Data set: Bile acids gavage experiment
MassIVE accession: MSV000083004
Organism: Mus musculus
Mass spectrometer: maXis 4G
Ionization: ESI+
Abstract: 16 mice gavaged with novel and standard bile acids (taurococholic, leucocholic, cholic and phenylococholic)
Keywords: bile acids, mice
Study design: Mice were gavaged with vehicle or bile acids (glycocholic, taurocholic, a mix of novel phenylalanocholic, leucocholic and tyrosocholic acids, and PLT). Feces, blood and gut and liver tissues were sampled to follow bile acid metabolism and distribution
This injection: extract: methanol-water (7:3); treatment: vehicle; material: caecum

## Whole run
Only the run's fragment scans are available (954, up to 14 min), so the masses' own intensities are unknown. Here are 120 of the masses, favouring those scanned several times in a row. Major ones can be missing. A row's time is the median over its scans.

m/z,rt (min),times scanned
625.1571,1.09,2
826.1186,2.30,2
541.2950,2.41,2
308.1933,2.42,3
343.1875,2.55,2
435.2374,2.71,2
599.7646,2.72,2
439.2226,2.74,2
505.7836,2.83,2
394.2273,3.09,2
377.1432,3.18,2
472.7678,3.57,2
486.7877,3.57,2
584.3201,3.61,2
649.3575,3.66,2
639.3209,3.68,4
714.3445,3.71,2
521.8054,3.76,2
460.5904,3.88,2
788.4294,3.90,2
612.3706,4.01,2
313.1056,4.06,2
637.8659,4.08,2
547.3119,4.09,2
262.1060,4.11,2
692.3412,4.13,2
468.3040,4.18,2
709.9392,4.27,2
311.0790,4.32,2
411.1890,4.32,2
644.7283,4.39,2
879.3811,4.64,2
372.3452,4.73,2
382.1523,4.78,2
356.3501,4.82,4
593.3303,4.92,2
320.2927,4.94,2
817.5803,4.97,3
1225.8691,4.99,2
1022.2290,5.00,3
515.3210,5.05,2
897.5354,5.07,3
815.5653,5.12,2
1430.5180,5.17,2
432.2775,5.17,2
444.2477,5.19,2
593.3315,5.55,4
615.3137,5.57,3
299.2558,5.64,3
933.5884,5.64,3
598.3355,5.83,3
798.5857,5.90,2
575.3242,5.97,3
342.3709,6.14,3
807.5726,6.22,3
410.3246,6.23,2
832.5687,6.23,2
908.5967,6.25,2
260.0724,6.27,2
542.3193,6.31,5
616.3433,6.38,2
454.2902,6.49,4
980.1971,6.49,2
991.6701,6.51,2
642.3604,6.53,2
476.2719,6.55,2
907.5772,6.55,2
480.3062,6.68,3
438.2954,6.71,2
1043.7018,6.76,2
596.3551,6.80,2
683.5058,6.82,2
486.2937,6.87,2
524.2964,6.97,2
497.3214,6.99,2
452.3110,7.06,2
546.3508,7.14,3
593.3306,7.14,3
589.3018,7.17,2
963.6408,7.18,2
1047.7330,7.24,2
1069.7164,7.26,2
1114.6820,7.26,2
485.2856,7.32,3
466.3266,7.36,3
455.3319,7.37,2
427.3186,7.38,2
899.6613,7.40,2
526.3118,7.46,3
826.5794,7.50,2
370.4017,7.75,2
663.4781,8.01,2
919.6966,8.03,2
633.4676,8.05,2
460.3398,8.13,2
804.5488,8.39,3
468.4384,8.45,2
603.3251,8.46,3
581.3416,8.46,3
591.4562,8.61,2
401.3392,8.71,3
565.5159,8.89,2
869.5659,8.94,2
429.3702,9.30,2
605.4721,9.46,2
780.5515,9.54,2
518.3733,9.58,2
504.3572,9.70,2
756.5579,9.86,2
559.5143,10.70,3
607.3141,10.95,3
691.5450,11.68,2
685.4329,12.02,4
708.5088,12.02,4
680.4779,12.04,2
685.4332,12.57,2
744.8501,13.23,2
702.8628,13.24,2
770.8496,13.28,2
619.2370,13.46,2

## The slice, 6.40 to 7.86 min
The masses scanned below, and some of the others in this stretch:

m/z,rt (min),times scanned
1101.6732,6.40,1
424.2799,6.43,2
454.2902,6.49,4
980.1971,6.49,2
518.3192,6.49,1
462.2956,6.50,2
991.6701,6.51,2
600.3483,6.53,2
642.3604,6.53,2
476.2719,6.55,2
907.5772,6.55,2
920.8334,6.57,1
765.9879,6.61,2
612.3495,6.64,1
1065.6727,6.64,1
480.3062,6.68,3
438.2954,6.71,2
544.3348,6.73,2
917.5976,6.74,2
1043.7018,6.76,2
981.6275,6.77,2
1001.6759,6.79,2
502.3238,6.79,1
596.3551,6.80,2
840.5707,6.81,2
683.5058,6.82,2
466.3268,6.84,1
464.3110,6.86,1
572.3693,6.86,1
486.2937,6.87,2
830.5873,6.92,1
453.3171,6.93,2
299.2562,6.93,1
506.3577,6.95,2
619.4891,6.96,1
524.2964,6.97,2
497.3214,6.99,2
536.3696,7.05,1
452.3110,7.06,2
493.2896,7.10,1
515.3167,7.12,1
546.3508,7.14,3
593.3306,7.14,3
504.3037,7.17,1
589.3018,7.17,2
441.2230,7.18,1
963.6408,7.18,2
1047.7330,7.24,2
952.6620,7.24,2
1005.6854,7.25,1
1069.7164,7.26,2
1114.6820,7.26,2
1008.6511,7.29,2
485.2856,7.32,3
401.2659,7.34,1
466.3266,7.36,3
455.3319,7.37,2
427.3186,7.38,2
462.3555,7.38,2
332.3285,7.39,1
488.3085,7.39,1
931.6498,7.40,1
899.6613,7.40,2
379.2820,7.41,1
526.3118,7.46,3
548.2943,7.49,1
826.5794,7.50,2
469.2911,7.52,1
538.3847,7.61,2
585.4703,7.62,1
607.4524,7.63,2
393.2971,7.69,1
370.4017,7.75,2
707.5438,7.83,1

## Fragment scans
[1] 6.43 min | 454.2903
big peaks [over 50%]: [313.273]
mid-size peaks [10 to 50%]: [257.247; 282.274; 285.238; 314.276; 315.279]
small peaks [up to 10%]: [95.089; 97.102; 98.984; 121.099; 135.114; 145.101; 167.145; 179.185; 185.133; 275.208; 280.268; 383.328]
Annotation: [M+H]+ of LPE 16:0, C21H44NO7P (rule-based lipid annotation).
Annotated peaks:
- 313.273 = C19H37O3+
- 257.247 = C16H33O2+
- 185.133 = C14H17+
- 167.145 = C11H19O+
- 145.101 = C11H13+
- 98.984 = H4O4P+
- 97.102 = C7H13+

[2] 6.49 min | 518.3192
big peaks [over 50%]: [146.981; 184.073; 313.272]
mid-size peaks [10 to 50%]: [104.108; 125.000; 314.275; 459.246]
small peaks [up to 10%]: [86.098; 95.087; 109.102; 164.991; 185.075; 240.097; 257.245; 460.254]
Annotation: Composition C24H50NNaO7P+; not identified further. Confidence 1.00. Likely class: Glycerophospholipids.
Annotated peaks:
- 459.246 = C21H41NaO7P+
- 313.272 = C19H37O3+
- 146.981 = C2H5NaO4P+
- 109.102 = C8H13+
- 104.108 = C5H14NO+
- 86.098 = C5H12N+

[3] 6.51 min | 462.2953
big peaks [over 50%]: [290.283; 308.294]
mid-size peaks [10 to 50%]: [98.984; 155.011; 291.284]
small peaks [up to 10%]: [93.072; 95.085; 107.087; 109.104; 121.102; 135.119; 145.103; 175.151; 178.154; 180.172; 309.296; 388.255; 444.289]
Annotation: Composition C23H45NO6P+; not identified further. Confidence 0.94. Likely class: Glycerophospholipids.
Annotated peaks:
- 444.289 = C23H43NO5P+
- 308.294 = C20H38NO+
- 290.283 = C20H36N+
- 155.011 = C3H8O5P+
- 121.102 = C9H13+
- 107.087 = C8H11+
- 98.984 = H4O4P+
- 95.085 = C7H11+

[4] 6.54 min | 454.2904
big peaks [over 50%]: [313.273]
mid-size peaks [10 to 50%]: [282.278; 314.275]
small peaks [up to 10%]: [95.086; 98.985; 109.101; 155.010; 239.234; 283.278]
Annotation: lysophosphatidylethanolamine; LPE 16:0; C21H44NO7P; [M+H]+.
Annotated peaks:
- 313.273 = C19H37O3+
- 282.278 = C18H36NO+
- 155.010 = C3H8O5P+
- 109.101 = C8H13+
- 98.985 = H4O4P+
- 95.086 = C7H11+

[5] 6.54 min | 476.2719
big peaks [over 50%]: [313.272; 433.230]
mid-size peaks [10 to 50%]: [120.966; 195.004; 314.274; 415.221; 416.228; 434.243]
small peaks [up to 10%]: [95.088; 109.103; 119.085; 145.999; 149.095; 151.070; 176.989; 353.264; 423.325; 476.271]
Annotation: Comes out with scan 1, and together they fit one molecule, C21H44NO7P, as [M+H]+ there and [M+Na]+ here. Tentative: LPE 16:0 (C21H44NO7P, [M+Na]+).
Annotated peaks:
- 476.271 = precursor
- 433.230 = C19H39NaO7P+
- 415.221 = C19H37NaO6P+
- 313.272 = C19H37O3+
- 195.004 = C3H9NaO6P+
- 145.999 = C2H6NNaO3P+

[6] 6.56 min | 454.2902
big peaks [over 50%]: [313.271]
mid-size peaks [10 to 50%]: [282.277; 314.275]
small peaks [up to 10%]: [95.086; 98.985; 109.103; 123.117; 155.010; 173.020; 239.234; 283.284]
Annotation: Lipid: LPE 16:0 (C21H44NO7P, [M+H]+).
Annotated peaks:
- 155.010 = C3H8O5P+
- 123.117 = C9H15+
- 98.985 = H4O4P+
- 95.086 = C7H11+

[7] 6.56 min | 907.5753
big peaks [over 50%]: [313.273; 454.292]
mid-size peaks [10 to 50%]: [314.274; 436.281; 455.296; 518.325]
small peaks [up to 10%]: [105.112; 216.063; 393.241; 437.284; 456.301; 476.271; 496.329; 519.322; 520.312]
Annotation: Appears at about the same time as scan 1, and together they fit one molecule, C21H44NO7P, as [M+H]+ there and [2M+H]+ here. So this ion is probably C42H89N2O14P2+.
Annotated peaks:
- 454.292 = C21H45NO7P+
- 436.281 = C21H43NO6P+
- 313.273 = C19H37O3+
- 216.063 = C5H15NO6P+

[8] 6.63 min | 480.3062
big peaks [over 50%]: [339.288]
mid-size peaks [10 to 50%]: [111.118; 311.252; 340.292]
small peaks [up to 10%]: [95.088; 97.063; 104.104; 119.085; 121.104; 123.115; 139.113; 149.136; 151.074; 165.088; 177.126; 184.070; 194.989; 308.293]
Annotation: Composition C23H47NO7P+; not identified further. Confidence 1.00. Likely class: Glycerophospholipids.
Annotated peaks:
- 339.288 = C21H39O3+
- 151.074 = C9H11O2+
- 139.113 = C9H15O+
- 119.085 = C9H11+
- 111.118 = C8H15+

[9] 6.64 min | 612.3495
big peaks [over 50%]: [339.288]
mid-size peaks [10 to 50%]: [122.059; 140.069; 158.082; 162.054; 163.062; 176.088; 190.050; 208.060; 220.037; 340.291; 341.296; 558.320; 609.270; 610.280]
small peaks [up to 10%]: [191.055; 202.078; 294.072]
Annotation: Best ion formula, uncertain: C28H55NO11P+. This scan alone may not settle the call. Confidence 0.69.
Annotated peaks:
- 558.320 = C28H49NO8P+
- 339.288 = C21H39O3+
- 220.037 = C7H11NO5P+
- 208.060 = C10H10NO4+
- 190.050 = C10H8NO3+
- 163.062 = C6H11O5+
- 162.054 = C9H8NO2+
- 158.082 = C7H12NO3+
- 122.059 = C7H8NO+

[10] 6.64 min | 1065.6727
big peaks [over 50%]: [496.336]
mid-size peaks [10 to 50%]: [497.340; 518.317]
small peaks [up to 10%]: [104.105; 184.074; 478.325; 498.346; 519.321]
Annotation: Best ion formula, uncertain: C52H104N2NaO14P2+. This scan alone may not settle the call. Confidence 0.88.

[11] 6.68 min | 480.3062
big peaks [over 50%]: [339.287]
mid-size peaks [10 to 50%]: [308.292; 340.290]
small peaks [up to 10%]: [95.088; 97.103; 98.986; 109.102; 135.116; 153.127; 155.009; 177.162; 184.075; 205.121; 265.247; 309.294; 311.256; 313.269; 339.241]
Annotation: Lipid: LPE 18:1 (C23H46NO7P, [M+H]+).
Annotated peaks:
- 155.009 = C3H8O5P+
- 153.127 = C10H17O+
- 135.116 = C10H15+
- 109.102 = C8H13+

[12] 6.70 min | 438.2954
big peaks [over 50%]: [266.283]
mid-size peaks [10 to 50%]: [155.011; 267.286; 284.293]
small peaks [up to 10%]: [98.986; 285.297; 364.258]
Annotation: LPE O-16:1, C21H44NO6P, [M+H]+ (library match). Class: ether lysophosphatidylethanolamine.
Annotated peaks:
- 284.293 = C18H38NO+
- 266.283 = C18H36N+
- 155.011 = C3H8O5P+

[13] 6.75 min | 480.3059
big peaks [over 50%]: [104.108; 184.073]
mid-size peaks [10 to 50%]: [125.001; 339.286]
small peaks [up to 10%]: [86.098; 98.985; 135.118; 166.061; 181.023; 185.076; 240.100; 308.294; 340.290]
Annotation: Composition C23H47NO7P+; not identified further. Confidence 1.00.
Annotated peaks:
- 308.294 = C20H38NO+
- 240.100 = C8H19NO5P+
- 184.073 = C5H15NO4P+
- 135.118 = C10H15+
- 125.001 = C2H6O4P+
- 104.108 = C5H14NO+
- 98.985 = H4O4P+
- 86.098 = C5H12N+

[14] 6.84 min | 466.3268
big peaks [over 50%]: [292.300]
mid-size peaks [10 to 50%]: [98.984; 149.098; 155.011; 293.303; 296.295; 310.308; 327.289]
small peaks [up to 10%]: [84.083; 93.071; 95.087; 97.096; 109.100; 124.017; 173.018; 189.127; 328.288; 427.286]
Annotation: Likely formula C23H48NO6P ([M+H]+, ion C23H49NO6P+). Confidence 0.94. Likely class: Glycerophospholipids.
Annotated peaks:
- 328.288 = C19H38NO3+
- 327.289 = C20H39O3+
- 296.295 = C19H38NO+
- 292.300 = C20H38N+
- 189.127 = C13H17O+
- 155.011 = C3H8O5P+
- 109.100 = C8H13+
- 98.984 = H4O4P+
- 93.071 = C7H9+

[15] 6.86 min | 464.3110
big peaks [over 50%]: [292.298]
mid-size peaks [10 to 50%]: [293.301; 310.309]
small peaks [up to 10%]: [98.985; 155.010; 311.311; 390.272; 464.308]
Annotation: Likely formula C23H46NO6P ([M+H]+, ion C23H47NO6P+). Confidence 0.99. Likely class: Glycerophospholipids.
Annotated peaks:
- 310.309 = C20H40NO+
- 292.298 = C20H38N+
- 155.010 = C3H8O5P+
- 98.985 = H4O4P+
Possible structures for C23H46NO6P [M+H]+ (probability):
- CCCCCC=CCC=CCCCCCCCCNCCOP(=O)(O)OCC(O)CO (in silico) 0.14
- none of these 0.86

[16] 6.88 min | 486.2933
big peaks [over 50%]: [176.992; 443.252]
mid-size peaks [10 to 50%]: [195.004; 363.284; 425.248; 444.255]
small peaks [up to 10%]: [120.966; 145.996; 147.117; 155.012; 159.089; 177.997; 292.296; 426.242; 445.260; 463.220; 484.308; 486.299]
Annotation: Elutes with scan 15, and the two masses fit one molecule, C23H46NO6P, as [M+H]+ there and [M+Na]+ here. Probably LPE O-18:2, C23H46NO6P, as [M+Na]+. Confidence 0.86.
Annotated peaks:
- 486.299 = precursor
- 443.252 = C21H41NaO6P+
- 426.242 = C20H38NNaO5P+
- 292.296 = C18H39NNa+
- 195.004 = C3H9NaO6P+
- 176.992 = C3H7NaO5P+

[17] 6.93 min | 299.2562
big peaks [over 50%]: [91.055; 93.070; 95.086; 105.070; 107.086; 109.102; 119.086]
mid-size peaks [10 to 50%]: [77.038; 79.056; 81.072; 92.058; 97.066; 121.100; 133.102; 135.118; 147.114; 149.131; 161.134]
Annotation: Composition C18H35O3+; not identified further. Confidence 1.00.
Annotated peaks:
- 135.118 = C10H15+
- 133.102 = C10H13+
- 119.086 = C9H11+
- 109.102 = C8H13+
- 107.086 = C8H11+
- 105.070 = C8H9+
- 97.066 = C6H9O+
- 95.086 = C7H11+
- 93.070 = C7H9+
- 91.055 = C7H7+
- 79.056 = C6H7+
- 77.038 = C6H5+

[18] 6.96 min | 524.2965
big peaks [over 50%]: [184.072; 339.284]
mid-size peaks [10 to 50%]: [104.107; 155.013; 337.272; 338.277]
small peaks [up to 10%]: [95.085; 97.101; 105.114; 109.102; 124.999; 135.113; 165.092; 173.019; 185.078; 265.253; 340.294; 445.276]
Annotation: [M+H]+ of LPS 18:1, C24H46NO9P. Confidence 0.92.
Annotated peaks:
- 445.276 = C23H42O6P+
- 337.272 = C21H37O3+
- 265.253 = C18H33O+
- 184.072 = C5H15NO4P+
- 165.092 = C10H13O2+
- 124.999 = C2H6O4P+
- 109.102 = C8H13+
- 104.107 = C5H14NO+
- 97.101 = C7H13+
- 95.085 = C7H11+

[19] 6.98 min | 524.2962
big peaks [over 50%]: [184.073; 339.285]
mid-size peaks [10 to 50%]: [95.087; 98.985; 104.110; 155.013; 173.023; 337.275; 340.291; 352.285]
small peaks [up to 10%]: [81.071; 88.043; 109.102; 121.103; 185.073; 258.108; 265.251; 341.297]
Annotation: [M+H]+ of LPS 18:1, C24H46NO9P. Confidence 0.94.
Annotated peaks:
- 352.285 = C21H38NO3+
- 337.275 = C21H37O3+
- 184.073 = C5H15NO4P+
- 109.102 = C8H13+
- 98.985 = H4O4P+
- 95.087 = C7H11+
- 81.071 = C6H9+

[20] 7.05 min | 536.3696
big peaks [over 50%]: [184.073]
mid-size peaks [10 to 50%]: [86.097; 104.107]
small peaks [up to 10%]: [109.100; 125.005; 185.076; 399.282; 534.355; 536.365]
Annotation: lysophosphatidylcholine; LPC 19:1; C27H54NO7P; [M+H]+. The chain is known only by its carbons and double bonds.
Annotated peaks:
- 184.073 = C5H15NO4P+
- 104.107 = C5H14NO+
- 86.097 = C5H12N+

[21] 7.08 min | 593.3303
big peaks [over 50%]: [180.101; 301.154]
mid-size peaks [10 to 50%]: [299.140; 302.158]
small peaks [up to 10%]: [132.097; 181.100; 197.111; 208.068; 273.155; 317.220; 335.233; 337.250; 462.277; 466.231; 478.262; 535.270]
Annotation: Likely formula C33H44N4O6 ([M+H]+, ion C33H45N4O6+). Confidence 0.93. Likely class: Tetrapyrroles and derivatives.
Annotated peaks:
- 478.262 = C29H36NO5+
- 337.250 = C19H33N2O3+
- 335.233 = C19H31N2O3+
- 301.154 = C17H21N2O3+
- 299.140 = C17H19N2O3+
- 273.155 = C11H21N4O4+
Possible structures for C33H44N4O6 [M+H]+ (probability):
- Urobilinogen, CCC1=C(C)C(Cc2[nH]c(Cc3[nH]c(CC4NC(=O)C(C)=C4CC)c(C)c3CCC(=O)O)c(CCC(=O)O)c2C)NC1=O 0.45
- none of these 0.55

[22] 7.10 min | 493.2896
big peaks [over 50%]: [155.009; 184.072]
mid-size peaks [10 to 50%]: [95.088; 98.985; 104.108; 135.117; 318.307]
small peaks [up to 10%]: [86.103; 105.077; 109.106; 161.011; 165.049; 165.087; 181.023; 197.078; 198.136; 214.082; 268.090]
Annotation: Fragments with one fitting formula: 135.117 C10H15+, 104.108 C5H14NO+. Possible markers: 104.108 (choline).

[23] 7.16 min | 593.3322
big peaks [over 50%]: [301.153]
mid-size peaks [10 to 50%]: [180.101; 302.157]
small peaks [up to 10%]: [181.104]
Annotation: Composition C33H45N4O6+; not identified further. Confidence 1.00. Likely class: Tetrapyrroles and derivatives.

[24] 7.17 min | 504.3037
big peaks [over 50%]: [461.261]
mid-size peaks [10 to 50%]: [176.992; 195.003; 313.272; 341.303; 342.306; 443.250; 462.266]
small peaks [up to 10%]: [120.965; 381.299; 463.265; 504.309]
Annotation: Tentatively the lipid LPE 18:0 (C23H48NO7P, [M+Na]+). Confidence 0.63.
Annotated peaks:
- 504.309 = precursor
- 461.261 = C21H43NaO7P+
- 381.299 = C21H42NaO4+
- 195.003 = C3H9NaO6P+
- 176.992 = C3H7NaO5P+

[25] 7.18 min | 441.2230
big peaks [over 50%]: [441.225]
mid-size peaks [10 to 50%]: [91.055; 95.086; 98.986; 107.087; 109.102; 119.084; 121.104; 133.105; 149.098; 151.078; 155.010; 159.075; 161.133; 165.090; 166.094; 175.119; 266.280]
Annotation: Fragments with one fitting formula: 161.133 C12H17+, 109.102 C8H13+, 107.087 C8H11+, 95.086 C7H11+, 91.055 C7H7+. Possible markers: 91.055 (benzyl or tropylium).

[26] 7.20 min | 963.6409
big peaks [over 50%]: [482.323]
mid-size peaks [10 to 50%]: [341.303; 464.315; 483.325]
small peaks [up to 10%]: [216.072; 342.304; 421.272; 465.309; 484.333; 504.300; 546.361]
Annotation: Elutes with scan 24, and together they fit one molecule, C23H48NO7P, as [M+Na]+ there and [2M+H]+ here. So this ion is probably C46H97N2O14P2+.
Annotated peaks:
- 546.361 = C28H52NO9+

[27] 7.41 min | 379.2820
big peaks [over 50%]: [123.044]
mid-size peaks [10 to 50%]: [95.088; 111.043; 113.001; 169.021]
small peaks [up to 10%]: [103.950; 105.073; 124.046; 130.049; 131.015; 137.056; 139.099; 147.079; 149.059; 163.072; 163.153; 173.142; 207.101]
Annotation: Best ion formula, uncertain: C23H39O4+. Confidence 0.74.
Annotated peaks:
- 207.101 = C12H15O3+
- 149.059 = C9H9O2+
- 147.079 = C10H11O+
- 123.044 = C7H7O2+

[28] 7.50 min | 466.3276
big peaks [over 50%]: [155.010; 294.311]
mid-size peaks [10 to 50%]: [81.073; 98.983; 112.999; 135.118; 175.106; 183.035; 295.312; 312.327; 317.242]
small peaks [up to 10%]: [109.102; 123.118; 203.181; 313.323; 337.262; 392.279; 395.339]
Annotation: Composition C23H49NO6P+; not identified further. Confidence 0.95.
Annotated peaks:
- 312.327 = C20H42NO+
- 203.181 = C15H23+
- 155.010 = C3H8O5P+
- 135.118 = C10H15+
- 123.118 = C9H15+
- 109.102 = C8H13+
- 98.983 = H4O4P+

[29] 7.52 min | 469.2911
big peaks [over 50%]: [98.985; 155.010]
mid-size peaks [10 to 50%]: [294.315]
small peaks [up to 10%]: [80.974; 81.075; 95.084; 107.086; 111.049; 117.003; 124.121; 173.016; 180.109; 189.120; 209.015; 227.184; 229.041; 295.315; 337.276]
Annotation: Tentatively the lipid LPG O-16:1 (C22H45O8P, [M+H]+). Confidence 0.65.
Annotated peaks:
- 337.276 = C21H37O3+
- 155.010 = C3H8O5P+
- 107.086 = C8H11+
- 98.985 = H4O4P+

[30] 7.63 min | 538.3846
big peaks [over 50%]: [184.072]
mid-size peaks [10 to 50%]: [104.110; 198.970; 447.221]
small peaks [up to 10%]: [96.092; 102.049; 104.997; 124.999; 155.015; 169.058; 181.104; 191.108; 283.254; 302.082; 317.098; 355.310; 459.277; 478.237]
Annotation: Composition C27H57NO7P+; not identified further. Confidence 0.99. Likely class: Glycerophospholipids.
Annotated peaks:
- 191.108 = C12H15O2+
- 124.999 = C2H6O4P+

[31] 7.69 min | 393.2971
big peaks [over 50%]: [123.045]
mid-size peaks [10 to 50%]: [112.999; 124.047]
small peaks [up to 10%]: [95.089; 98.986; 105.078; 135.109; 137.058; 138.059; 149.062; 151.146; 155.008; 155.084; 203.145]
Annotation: Best ion formula, uncertain: C24H41O4+. Confidence 0.74.
Annotated peaks:
- 203.145 = C14H19O+
- 123.045 = C7H7O2+

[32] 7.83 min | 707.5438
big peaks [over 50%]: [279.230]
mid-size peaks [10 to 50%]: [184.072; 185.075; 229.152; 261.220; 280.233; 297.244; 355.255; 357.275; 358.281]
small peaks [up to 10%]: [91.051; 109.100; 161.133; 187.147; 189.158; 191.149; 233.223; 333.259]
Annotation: Fragments with one fitting formula: 161.133 C12H17+.

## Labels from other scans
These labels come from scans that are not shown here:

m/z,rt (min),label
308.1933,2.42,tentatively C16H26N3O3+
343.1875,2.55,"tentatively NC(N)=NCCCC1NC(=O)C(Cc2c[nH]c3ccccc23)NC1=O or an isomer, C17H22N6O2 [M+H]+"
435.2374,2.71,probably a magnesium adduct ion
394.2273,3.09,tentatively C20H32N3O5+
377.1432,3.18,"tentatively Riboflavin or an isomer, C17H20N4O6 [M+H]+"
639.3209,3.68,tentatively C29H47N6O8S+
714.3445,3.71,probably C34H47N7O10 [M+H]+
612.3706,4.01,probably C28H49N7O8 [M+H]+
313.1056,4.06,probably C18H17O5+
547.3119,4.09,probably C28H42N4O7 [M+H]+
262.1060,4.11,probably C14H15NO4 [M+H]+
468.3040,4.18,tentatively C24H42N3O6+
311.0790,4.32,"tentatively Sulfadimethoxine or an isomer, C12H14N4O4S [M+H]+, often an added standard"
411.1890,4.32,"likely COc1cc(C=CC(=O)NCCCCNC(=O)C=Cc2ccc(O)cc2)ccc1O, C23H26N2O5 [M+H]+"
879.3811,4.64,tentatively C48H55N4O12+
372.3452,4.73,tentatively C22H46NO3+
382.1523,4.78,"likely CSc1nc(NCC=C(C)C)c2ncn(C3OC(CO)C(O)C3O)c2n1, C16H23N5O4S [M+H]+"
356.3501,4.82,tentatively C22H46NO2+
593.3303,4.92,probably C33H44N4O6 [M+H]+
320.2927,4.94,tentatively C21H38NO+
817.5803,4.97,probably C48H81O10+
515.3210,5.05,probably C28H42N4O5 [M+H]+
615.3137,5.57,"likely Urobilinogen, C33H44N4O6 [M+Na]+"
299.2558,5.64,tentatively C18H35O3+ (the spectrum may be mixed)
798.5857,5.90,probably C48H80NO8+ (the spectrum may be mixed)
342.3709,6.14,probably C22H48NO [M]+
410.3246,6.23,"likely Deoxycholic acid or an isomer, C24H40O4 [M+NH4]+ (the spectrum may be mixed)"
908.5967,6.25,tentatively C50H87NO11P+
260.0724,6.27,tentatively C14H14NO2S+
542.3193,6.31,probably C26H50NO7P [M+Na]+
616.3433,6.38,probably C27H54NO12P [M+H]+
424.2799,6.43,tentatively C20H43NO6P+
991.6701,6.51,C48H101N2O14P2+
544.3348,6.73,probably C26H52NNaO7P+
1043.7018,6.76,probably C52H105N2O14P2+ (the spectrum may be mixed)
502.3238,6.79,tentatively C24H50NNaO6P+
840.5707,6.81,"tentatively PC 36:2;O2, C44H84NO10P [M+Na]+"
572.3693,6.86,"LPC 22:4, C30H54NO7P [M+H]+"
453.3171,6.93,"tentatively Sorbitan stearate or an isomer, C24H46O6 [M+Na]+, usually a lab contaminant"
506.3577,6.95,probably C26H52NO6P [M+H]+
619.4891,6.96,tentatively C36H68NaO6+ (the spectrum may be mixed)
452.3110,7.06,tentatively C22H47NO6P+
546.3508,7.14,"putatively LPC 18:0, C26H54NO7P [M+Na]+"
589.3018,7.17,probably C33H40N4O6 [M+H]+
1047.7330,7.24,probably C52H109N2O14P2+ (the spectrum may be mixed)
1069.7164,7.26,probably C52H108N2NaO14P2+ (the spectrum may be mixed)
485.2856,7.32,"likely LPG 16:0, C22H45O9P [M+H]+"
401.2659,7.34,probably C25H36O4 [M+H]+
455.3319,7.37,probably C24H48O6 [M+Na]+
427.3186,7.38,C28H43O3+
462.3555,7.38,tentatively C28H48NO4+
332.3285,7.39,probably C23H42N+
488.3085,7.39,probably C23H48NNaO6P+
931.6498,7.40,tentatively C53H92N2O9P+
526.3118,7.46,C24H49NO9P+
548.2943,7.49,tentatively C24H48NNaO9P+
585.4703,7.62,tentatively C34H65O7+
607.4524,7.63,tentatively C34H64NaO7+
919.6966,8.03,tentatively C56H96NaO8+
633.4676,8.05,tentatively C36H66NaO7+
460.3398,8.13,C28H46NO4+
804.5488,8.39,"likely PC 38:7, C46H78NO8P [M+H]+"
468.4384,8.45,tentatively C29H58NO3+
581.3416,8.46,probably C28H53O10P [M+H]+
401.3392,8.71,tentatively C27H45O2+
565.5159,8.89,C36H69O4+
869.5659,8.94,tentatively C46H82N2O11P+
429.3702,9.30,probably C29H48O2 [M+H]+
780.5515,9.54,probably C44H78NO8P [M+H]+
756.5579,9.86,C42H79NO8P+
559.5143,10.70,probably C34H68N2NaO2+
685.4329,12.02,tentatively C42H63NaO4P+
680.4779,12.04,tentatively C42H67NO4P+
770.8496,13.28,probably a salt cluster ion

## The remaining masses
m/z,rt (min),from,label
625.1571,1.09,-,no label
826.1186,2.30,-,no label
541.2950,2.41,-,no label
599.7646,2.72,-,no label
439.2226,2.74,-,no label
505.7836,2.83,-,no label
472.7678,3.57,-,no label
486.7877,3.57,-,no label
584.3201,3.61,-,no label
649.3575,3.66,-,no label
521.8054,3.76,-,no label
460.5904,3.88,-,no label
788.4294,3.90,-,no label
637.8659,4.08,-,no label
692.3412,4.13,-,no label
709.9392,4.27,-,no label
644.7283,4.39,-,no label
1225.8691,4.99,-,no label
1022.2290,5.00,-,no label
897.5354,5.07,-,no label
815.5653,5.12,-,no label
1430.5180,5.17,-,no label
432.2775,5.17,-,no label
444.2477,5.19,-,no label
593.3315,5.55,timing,probably [M+H]+ of the molecule that gives 615.3137 (likely Urobilinogen)
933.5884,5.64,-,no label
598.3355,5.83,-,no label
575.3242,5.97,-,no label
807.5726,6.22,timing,probably [2M+Na]+ of the molecule that gives 410.3246 (likely Deoxycholic acid or an isomer)
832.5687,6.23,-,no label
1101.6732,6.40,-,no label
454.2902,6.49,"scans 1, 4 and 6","LPE 16:0, C21H44NO7P [M+H]+"
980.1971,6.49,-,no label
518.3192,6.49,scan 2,C24H50NNaO7P+
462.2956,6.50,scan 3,C23H45NO6P+
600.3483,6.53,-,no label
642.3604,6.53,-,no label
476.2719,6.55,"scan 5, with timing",probably [M+Na]+ of the molecule that gives 454.2902 (LPE 16:0)
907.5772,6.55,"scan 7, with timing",probably [2M+H]+ of the molecule that gives 454.2902 (LPE 16:0)
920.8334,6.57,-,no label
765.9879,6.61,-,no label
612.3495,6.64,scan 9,tentatively C28H55NO11P+
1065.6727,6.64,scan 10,tentatively C52H104N2NaO14P2+
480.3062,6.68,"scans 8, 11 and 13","LPE 18:1, C23H46NO7P [M+H]+"
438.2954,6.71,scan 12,"putatively LPE O-16:1, C21H44NO6P [M+H]+"
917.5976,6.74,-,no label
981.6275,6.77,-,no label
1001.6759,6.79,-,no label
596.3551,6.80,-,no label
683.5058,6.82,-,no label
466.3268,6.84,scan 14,probably C23H48NO6P [M+H]+
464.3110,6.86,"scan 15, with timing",probably [M+H]+ of the molecule that gives 486.2937 (likely LPE O-18:2)
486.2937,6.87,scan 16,"likely LPE O-18:2, C23H46NO6P [M+Na]+"
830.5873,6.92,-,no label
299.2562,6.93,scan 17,C18H35O3+
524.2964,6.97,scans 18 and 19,"LPS 18:1, C24H46NO9P [M+H]+"
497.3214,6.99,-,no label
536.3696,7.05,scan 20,"LPC 19:1, C27H54NO7P [M+H]+"
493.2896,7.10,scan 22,no label
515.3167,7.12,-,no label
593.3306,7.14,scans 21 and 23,probably C33H44N4O6 [M+H]+
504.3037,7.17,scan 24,"tentatively LPE 18:0, C23H48NO7P [M+Na]+"
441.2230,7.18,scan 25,no label
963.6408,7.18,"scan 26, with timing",probably [2M+H]+ of the molecule that gives 504.3037 (tentatively LPE 18:0)
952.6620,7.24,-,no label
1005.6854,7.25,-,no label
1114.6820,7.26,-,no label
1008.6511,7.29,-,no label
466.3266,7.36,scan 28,C23H49NO6P+
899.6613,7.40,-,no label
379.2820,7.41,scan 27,tentatively C23H39O4+
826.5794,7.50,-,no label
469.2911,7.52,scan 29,"tentatively LPG O-16:1, C22H45O8P [M+H]+"
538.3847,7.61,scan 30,C27H57NO7P+
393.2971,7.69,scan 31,tentatively C24H41O4+
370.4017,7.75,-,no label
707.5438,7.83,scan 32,no label
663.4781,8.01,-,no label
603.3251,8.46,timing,probably [M+Na]+ of the molecule that gives 581.3416 (C28H53O10P)
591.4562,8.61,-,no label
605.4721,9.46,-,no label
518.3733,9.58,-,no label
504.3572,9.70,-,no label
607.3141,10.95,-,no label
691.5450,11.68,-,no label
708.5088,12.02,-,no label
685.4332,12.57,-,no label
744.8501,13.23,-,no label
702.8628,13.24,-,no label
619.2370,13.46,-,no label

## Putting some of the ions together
- At 5.57 min, 2 masses probably come from one molecule, likely Urobilinogen (C33H44N4O6): 615.3137 [M+Na]+ and 593.3315 [M+H]+.
- At 6.23 min, 2 masses probably come from one molecule, likely Deoxycholic acid or an isomer (C24H40O4): 410.3246 [M+NH4]+ and 807.5726 [2M+Na]+.
- At 6.49 min, 3 masses probably come from one molecule, LPE 16:0 (C21H44NO7P): 454.2902 [M+H]+, 476.2719 [M+Na]+ and 907.5772 [2M+H]+.
- At 6.87 min, 2 masses probably come from one molecule, likely LPE O-18:2 (C23H46NO6P): 486.2937 [M+Na]+ and 464.3110 [M+H]+.
- At 7.17 min, 2 masses probably come from one molecule, tentatively LPE 18:0 (C23H48NO7P): 504.3037 [M+Na]+ and 963.6408 [2M+H]+.
- At 8.46 min, 2 masses probably come from one molecule, C28H53O10P: 581.3416 [M+H]+ and 603.3251 [M+Na]+.